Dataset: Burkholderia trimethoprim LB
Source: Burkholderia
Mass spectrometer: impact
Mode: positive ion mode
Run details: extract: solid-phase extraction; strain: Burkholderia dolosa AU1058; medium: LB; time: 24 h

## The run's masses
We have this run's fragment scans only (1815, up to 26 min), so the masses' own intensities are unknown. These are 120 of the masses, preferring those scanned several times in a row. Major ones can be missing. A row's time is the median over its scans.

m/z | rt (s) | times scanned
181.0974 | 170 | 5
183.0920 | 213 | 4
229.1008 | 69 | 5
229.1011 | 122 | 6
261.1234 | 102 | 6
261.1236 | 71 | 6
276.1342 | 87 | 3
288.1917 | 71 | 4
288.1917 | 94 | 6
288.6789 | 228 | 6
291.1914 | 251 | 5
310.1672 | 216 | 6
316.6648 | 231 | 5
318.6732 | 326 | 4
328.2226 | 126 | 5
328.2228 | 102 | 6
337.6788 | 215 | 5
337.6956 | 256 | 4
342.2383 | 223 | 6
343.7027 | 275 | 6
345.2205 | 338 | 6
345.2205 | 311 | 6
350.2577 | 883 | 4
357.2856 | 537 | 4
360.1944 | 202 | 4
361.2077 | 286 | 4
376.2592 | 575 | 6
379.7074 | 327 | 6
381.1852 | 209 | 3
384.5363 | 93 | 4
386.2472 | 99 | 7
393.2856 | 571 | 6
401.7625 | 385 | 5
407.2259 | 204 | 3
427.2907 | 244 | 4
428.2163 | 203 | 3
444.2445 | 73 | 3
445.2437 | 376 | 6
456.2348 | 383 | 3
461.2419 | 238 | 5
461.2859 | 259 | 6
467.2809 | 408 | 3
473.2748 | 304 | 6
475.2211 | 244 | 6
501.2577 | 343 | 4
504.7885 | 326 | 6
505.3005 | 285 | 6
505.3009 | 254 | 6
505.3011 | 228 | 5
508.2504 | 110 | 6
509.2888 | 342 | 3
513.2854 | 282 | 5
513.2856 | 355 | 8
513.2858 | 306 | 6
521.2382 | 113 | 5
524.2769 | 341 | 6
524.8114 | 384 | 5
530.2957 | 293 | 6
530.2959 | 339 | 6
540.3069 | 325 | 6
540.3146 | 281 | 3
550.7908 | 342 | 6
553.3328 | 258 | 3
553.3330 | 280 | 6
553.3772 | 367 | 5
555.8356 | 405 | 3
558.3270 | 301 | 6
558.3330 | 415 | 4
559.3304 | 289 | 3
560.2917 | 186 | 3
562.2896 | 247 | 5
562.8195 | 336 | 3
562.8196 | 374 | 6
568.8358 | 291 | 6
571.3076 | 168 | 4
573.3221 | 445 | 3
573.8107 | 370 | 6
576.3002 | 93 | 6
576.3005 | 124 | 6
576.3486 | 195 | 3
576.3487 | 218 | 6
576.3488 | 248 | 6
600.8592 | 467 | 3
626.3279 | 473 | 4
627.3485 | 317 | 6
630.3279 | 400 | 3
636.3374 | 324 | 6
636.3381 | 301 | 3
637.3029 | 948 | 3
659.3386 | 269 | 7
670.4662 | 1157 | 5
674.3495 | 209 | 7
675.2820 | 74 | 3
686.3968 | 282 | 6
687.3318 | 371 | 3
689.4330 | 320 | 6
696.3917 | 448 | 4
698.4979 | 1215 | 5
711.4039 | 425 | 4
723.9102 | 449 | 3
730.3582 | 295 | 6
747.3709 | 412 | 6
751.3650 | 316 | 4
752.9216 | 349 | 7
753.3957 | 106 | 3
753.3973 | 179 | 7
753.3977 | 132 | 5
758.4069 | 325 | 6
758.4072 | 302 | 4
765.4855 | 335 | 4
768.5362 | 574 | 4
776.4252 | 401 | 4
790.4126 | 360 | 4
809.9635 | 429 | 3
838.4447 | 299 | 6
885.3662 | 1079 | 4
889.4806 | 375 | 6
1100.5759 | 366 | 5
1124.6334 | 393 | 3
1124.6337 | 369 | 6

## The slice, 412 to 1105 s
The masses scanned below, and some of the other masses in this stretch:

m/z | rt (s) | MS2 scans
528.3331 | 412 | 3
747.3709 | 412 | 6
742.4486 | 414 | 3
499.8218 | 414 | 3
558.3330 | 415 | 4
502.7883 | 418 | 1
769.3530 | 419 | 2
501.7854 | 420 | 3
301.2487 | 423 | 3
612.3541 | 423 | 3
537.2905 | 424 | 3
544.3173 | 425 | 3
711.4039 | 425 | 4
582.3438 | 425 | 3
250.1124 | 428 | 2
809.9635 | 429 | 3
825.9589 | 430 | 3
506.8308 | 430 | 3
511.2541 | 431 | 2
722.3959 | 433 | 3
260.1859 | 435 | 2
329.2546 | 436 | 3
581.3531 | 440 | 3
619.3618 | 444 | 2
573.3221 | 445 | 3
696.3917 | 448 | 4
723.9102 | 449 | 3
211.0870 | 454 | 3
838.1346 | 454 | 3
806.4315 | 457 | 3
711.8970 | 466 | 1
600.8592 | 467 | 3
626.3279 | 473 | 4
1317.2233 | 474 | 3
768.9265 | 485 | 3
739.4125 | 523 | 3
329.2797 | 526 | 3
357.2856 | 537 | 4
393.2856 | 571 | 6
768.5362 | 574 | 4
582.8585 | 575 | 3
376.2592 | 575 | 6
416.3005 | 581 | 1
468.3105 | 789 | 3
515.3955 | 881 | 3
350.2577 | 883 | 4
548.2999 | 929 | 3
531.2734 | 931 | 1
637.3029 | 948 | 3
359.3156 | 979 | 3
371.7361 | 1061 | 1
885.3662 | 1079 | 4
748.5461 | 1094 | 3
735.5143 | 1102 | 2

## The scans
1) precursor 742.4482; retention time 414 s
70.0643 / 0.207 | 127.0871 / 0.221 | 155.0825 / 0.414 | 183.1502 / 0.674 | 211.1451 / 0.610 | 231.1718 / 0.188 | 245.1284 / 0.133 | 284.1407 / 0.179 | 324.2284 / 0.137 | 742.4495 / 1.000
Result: Likely formula C38H59N7O8 ([M+H]+, ion C38H60N7O8+). Estimated probability 0.97.
Assigned peaks: m/z 127.0871 C6H11N2O+; m/z 155.0825 C7H11N2O2+; m/z 211.1451 C11H19N2O2+; m/z 231.1718 C11H23N2O3+; m/z 245.1284 C14H17N2O2+; m/z 284.1407 C16H18N3O2+; m/z 324.2284 C17H30N3O3+; m/z 742.4495 C38H60N7O8+ precursor
Structure candidates for C38H59N7O8 [M+H]+, most likely first: CCC(C)C(NC(=O)C(NC(=O)C1CCCN1C(=O)C(Cc1ccccc1)NC(=O)C1CCCN1C(=O)CN)C(C)CC)C(=O)NC(C(=O)O)C(C)C (0.48); CCC(C)C(NC(=O)C1CCCN1C(=O)C(Cc1ccccc1)NC(=O)C1CCCN1C(=O)CN)C(=O)NC(CC(C)C)C(=O)NC(C(=O)O)C(C)C (0.12); something else (0.40)

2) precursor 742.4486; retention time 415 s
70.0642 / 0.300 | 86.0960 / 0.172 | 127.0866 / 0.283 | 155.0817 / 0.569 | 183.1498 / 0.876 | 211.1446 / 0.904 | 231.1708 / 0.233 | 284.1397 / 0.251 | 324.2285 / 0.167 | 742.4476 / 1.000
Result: Likely formula C38H59N7O8 ([M+H]+, ion C38H60N7O8+). Estimated probability 0.97.
Assigned peaks: m/z 86.0960 C5H12N+; m/z 127.0866 C6H11N2O+; m/z 155.0817 C7H11N2O2+; m/z 211.1446 C11H19N2O2+; m/z 231.1708 C11H23N2O3+; m/z 284.1397 C16H18N3O2+; m/z 324.2285 C17H30N3O3+; m/z 742.4476 C38H60N7O8+ precursor
Structure candidates for C38H59N7O8 [M+H]+, most likely first: CCC(C)C(NC(=O)C(NC(=O)C1CCCN1C(=O)C(Cc1ccccc1)NC(=O)C1CCCN1C(=O)CN)C(C)CC)C(=O)NC(C(=O)O)C(C)C (0.48); CCC(C)C(NC(=O)C1CCCN1C(=O)C(Cc1ccccc1)NC(=O)C1CCCN1C(=O)CN)C(=O)NC(CC(C)C)C(=O)NC(C(=O)O)C(C)C (0.12); something else (0.40)

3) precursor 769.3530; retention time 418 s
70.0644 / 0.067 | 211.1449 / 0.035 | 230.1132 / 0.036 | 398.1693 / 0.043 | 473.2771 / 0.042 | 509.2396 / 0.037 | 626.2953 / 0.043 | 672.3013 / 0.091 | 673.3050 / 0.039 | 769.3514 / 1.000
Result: Likely formula C39H50N6O9 ([M+Na]+, ion C39H50N6NaO9+). This ion alone may not settle the call. Estimated probability 0.92.
Assigned peaks: m/z 70.0644 C4H8N+; m/z 211.1449 C11H19N2O2+; m/z 626.2953 C33H41N5NaO6+; m/z 769.3514 C39H50N6NaO9+ precursor

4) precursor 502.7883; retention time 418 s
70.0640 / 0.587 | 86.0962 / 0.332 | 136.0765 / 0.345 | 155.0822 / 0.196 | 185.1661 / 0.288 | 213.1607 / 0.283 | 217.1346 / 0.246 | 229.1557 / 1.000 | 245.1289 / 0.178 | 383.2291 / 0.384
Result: Low-mass fragments fit 155.0822 C7H11N2O2+, 136.0765 C8H10NO+, 86.0962 C5H12N+.

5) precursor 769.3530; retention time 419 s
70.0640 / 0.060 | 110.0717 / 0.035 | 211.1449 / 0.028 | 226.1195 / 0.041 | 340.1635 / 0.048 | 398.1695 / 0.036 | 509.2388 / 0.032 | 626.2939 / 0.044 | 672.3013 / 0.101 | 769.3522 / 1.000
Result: Likely formula C39H50N6O9 ([M+Na]+, ion C39H50N6NaO9+). Estimated probability 0.90. Class: Polypeptides. This ion alone may not settle the call.
Assigned peaks: m/z 110.0717 C5H8N3+; m/z 211.1449 C11H19N2O2+; m/z 226.1195 C10H16N3O3+; m/z 769.3522 C39H50N6NaO9+ precursor

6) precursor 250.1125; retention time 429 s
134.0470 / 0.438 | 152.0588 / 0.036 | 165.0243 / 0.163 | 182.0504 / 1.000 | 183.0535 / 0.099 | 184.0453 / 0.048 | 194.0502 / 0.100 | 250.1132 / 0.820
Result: Likely formula C11H15N5S ([M+H]+, ion C11H16N5S+). Estimated probability 0.98. Class: Imidazopyrimidines.
Assigned peaks: m/z 134.0470 C5H4N5+; m/z 165.0243 C6H5N4S+ loss of C5H11N; m/z 182.0504 C6H8N5S+ loss of C5H8; m/z 194.0502 C7H8N5S+ loss of C4H8; m/z 250.1132 C11H16N5S+ precursor
Structure candidates for C11H15N5S [M+H]+, most likely first: N-(3-methylbut-2-enyl)-2-methylsulfanyl-7H-purin-6-amine, CSc1nc(NCC=C(C)C)c2[nH]cnc2n1 (0.34); something else (0.66)

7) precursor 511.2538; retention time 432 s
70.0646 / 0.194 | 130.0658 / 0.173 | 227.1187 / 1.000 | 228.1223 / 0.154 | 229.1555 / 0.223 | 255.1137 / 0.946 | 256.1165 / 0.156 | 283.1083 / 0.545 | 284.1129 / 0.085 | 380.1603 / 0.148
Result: Likely formula C27H34N4O6 ([M+H]+, ion C27H35N4O6+). Estimated probability 0.97.
Assigned peaks: m/z 70.0646 C4H8N+; m/z 130.0658 C9H8N+; m/z 227.1187 C14H15N2O+; m/z 255.1137 C15H15N2O2+; m/z 283.1083 C16H15N2O3+; m/z 380.1603 C21H22N3O4+

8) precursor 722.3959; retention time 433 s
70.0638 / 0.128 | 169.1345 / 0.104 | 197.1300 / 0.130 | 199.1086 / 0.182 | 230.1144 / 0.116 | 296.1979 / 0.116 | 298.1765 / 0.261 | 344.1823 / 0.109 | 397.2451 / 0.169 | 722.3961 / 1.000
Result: C40H49FN9O3+ fits the precursor's mass; [M+H]+ of C40H48FN9O3. Structure not assigned.
Assigned peaks: m/z 169.1345 C9H17N2O+; m/z 197.1300 C7H18FN2O3+; m/z 199.1086 C9H15N2O3+; m/z 230.1144 C10H12N7+; m/z 296.1979 C15H26N3O3+; m/z 397.2451 C20H29N8O+; m/z 722.3961 C40H49FN9O3+ precursor

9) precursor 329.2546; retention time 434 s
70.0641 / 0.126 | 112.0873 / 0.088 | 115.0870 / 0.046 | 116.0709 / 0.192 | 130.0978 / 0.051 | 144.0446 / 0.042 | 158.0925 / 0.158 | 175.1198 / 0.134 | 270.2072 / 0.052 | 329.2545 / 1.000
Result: [M+H]+ of C10:0 N-Acyl Arginine (C16H32N4O3); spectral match. CCCCCCCCCC(=O)NC(CCCN=C(N)N)C(=O)O.
Assigned peaks: m/z 112.0873 C5H10N3+; m/z 115.0870 C5H11N2O+; m/z 116.0709 C5H10NO2+; m/z 130.0978 C5H12N3O+; m/z 158.0925 C6H12N3O2+ from *C(CCCN=C(N)N)C(=O)O; m/z 175.1198 C6H15N4O2+ from *NC(CCCN=C(N)N)C(=O)O; m/z 270.2072 C15H28NO3+ from *CCCC(NC(=O)CCCCCCCCC)C(=O)O; m/z 329.2545 C16H33N4O3+ precursor

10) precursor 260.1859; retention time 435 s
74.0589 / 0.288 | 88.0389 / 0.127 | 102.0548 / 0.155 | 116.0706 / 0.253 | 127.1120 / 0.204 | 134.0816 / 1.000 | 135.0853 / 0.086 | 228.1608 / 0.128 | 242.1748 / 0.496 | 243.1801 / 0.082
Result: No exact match. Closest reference: Thr-C8:0, CCCCCCCC(=O)NC(C(=O)O)C(C)O ([M+H]+ 246.1700), shifted by +14.0157 (+CH2). Ion C13H26NO4+, neutral C13H25NO4. The formula is firmer than the structure.
Assigned peaks: m/z 88.0389 C3H6NO2+; m/z 102.0548 C4H8NO2+; m/z 116.0706 C5H10NO2+; m/z 127.1120 C8H15O+; m/z 134.0816 C5H12NO3+; m/z 228.1608 C12H22NO3+ loss of CH4O; m/z 242.1748 C13H24NO3+ loss of H2O

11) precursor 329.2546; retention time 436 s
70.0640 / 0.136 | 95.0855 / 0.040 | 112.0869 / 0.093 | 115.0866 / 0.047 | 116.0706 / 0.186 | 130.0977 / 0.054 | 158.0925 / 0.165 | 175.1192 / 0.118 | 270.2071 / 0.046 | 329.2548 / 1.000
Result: [M+H]+, C16H32N4O3, CCCCCCCCCC(=O)NC(CCCN=C(N)N)C(=O)O, C10:0 N-Acyl Arginine [level 2].
Assigned peaks: m/z 95.0855 C7H11+; m/z 112.0869 C5H10N3+; m/z 115.0866 C5H11N2O+; m/z 116.0706 C5H10NO2+; m/z 130.0977 C5H12N3O+; m/z 158.0925 C6H12N3O2+ from *C(CCCN=C(N)N)C(=O)O; m/z 175.1192 C6H15N4O2+ from *NC(CCCN=C(N)N)C(=O)O; m/z 270.2071 C15H28NO3+ from *CCCC(NC(=O)CCCCCCCCC)C(=O)O; m/z 329.2548 C16H33N4O3+ precursor

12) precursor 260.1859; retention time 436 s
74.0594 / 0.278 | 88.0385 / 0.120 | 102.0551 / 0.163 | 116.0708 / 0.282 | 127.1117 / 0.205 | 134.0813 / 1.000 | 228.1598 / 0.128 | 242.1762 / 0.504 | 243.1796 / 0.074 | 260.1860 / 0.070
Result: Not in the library, but it fragments like Thr-C8:0 (CCCCCCCC(=O)NC(C(=O)O)C(C)O) offset by +14.0157 = +CH2. Ion C13H26NO4+, neutral C13H25NO4. The formula is firmer than the structure.
Assigned peaks: m/z 74.0594 C3H8NO+; m/z 88.0385 C3H6NO2+; m/z 102.0551 C4H8NO2+; m/z 116.0708 C5H10NO2+; m/z 127.1117 C8H15O+; m/z 134.0813 C5H12NO3+; m/z 228.1598 C12H22NO3+ loss of CH4O; m/z 242.1762 C13H24NO3+ loss of H2O; m/z 260.1860 C13H26NO4+ precursor

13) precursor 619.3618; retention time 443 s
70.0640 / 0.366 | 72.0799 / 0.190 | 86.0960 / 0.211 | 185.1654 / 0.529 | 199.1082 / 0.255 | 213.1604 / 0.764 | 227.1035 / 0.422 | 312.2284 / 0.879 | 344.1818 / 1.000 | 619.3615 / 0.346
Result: Low-mass fragments fit 86.0960 C5H12N+.

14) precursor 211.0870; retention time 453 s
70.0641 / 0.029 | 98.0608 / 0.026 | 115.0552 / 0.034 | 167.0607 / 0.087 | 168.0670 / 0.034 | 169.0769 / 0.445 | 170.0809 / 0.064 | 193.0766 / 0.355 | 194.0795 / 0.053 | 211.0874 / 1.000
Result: Putatively 1-acetyl beta carboline (C13H10N2O, [M+H]+): CC(=O)c1nccc2c1[nH]c1ccccc12.
Assigned peaks: m/z 167.0607 C11H7N2+ loss of C2H4O; m/z 169.0769 C11H9N2+ loss of C2H2O; m/z 193.0766 C13H9N2+ loss of H2O; m/z 211.0874 C13H11N2O+ precursor

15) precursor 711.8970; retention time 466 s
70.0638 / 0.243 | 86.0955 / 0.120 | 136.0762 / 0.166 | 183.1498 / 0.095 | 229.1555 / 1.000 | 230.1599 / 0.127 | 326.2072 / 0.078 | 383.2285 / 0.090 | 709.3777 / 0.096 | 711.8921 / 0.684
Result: Low-mass fragments fit 136.0762 C8H10NO+.

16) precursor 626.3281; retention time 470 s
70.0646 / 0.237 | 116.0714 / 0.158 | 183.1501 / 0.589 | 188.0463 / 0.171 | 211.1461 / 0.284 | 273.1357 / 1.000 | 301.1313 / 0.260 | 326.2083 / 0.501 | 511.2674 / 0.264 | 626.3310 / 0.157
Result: Likely formula C31H43N7O7 ([M+H]+, ion C31H44N7O7+). Estimated probability 0.94.
Assigned peaks: m/z 70.0646 C4H8N+; m/z 116.0714 C5H10NO2+; m/z 188.0463 C9H6N3O2+; m/z 273.1357 C14H17N4O2+; m/z 511.2674 C26H35N6O5+; m/z 626.3310 C31H44N7O7+ precursor

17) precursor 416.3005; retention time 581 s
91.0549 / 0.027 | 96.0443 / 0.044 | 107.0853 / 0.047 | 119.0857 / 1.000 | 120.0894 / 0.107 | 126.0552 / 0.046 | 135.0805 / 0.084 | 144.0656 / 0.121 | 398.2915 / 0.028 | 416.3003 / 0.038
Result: Level 4: C22H41NO6 | [M+H]+.
Assigned peaks: m/z 96.0443 C5H6NO+; m/z 107.0853 C8H11+; m/z 119.0857 C9H11+; m/z 126.0552 C6H8NO2+; m/z 135.0805 C9H11O+; m/z 144.0656 C6H10NO3+; m/z 416.3003 C22H42NO6+ precursor

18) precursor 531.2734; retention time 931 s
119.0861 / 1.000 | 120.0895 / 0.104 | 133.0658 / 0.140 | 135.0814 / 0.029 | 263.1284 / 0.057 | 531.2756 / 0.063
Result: Low-mass fragments fit 119.0861 C9H11+. Formula candidates: C25H43N2O8S+, score 0.46.

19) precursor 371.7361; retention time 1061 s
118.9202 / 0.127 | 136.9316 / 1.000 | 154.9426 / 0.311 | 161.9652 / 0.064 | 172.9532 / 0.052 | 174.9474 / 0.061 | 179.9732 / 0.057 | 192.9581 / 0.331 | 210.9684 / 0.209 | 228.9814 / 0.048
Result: Reads as inorganic or metal-containing ion. Estimated probability 0.80.

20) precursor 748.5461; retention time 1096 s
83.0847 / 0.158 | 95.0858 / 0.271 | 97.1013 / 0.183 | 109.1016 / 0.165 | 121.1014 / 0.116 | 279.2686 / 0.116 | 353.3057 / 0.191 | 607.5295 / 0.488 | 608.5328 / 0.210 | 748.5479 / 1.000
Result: Composition C40H79NO9P+; not identified further. Estimated probability 0.93. Class: Glycerophospholipids.
Assigned peaks: m/z 83.0847 C6H11+; m/z 95.0858 C7H11+; m/z 97.1013 C7H13+; m/z 109.1016 C8H13+; m/z 121.1014 C9H13+; m/z 279.2686 C19H35O+; m/z 353.3057 C22H41O3+; m/z 607.5295 C38H71O5+; m/z 748.5479 C40H79NO9P+ precursor

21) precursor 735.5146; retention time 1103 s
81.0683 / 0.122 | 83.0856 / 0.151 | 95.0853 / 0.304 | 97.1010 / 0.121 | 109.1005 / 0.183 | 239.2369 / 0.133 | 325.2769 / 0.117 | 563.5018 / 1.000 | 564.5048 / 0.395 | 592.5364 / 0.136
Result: Composition C39H76O10P+; not identified further. Estimated probability 1.00. Class: Glycerophospholipids.
Assigned peaks: m/z 83.0856 C6H11+; m/z 95.0853 C7H11+; m/z 97.1010 C7H13+; m/z 109.1005 C8H13+; m/z 239.2369 C16H31O+

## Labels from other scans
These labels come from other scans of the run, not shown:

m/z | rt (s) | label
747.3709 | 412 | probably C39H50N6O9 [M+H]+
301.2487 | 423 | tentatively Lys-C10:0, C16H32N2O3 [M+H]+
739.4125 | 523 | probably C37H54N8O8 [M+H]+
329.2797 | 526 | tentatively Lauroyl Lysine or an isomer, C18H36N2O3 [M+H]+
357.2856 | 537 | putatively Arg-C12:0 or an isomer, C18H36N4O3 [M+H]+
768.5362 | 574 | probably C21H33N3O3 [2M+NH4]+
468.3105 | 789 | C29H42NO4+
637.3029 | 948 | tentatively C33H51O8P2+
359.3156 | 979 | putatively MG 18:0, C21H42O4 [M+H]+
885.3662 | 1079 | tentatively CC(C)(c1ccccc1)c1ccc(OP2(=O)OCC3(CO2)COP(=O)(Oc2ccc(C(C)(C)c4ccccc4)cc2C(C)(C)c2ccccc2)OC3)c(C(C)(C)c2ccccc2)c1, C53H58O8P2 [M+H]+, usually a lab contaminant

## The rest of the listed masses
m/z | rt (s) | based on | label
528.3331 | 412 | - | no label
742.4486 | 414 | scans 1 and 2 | probably C38H59N7O8 [M+H]+
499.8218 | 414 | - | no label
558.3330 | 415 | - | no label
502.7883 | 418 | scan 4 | no label
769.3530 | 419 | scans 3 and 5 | probably C39H50N6O9 [M+Na]+
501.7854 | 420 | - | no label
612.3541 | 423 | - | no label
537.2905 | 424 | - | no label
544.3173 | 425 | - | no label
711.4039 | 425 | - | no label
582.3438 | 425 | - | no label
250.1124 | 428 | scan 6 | probably C11H15N5S [M+H]+
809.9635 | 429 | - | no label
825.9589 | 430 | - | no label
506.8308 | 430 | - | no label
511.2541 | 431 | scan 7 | probably C27H34N4O6 [M+H]+
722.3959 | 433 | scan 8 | probably C40H48FN9O3 [M+H]+
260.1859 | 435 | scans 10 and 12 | probably C13H25NO4 [M+H]+
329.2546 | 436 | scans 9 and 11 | putatively C10:0 N-Acyl Arginine, C16H32N4O3 [M+H]+
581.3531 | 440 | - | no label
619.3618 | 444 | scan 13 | no label
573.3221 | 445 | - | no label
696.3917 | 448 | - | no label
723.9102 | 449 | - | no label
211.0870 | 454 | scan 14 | putatively 1-acetyl beta carboline, C13H10N2O [M+H]+
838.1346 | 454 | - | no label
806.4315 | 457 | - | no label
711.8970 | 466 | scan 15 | no label
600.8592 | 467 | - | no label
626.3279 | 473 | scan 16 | probably C31H43N7O7 [M+H]+
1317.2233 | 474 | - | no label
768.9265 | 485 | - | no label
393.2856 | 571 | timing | probably [M+NH4]+ of the molecule that gives 768.5362 (C21H33N3O3)
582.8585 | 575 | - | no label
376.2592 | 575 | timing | probably [M+H]+ of the molecule that gives 768.5362 (C21H33N3O3)
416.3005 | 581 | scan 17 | probably C22H41NO6 [M+H]+
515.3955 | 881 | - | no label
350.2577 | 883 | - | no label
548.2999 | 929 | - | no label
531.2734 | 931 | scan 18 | no label
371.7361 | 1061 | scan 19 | probably an inorganic or metal-containing ion
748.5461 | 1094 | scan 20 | C40H79NO9P+
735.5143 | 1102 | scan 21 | C39H76O10P+

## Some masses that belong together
- At 574 s, 3 masses probably come from one molecule, C21H33N3O3: 768.5362 [2M+NH4]+, 376.2592 [M+H]+ and 393.2856 [M+NH4]+.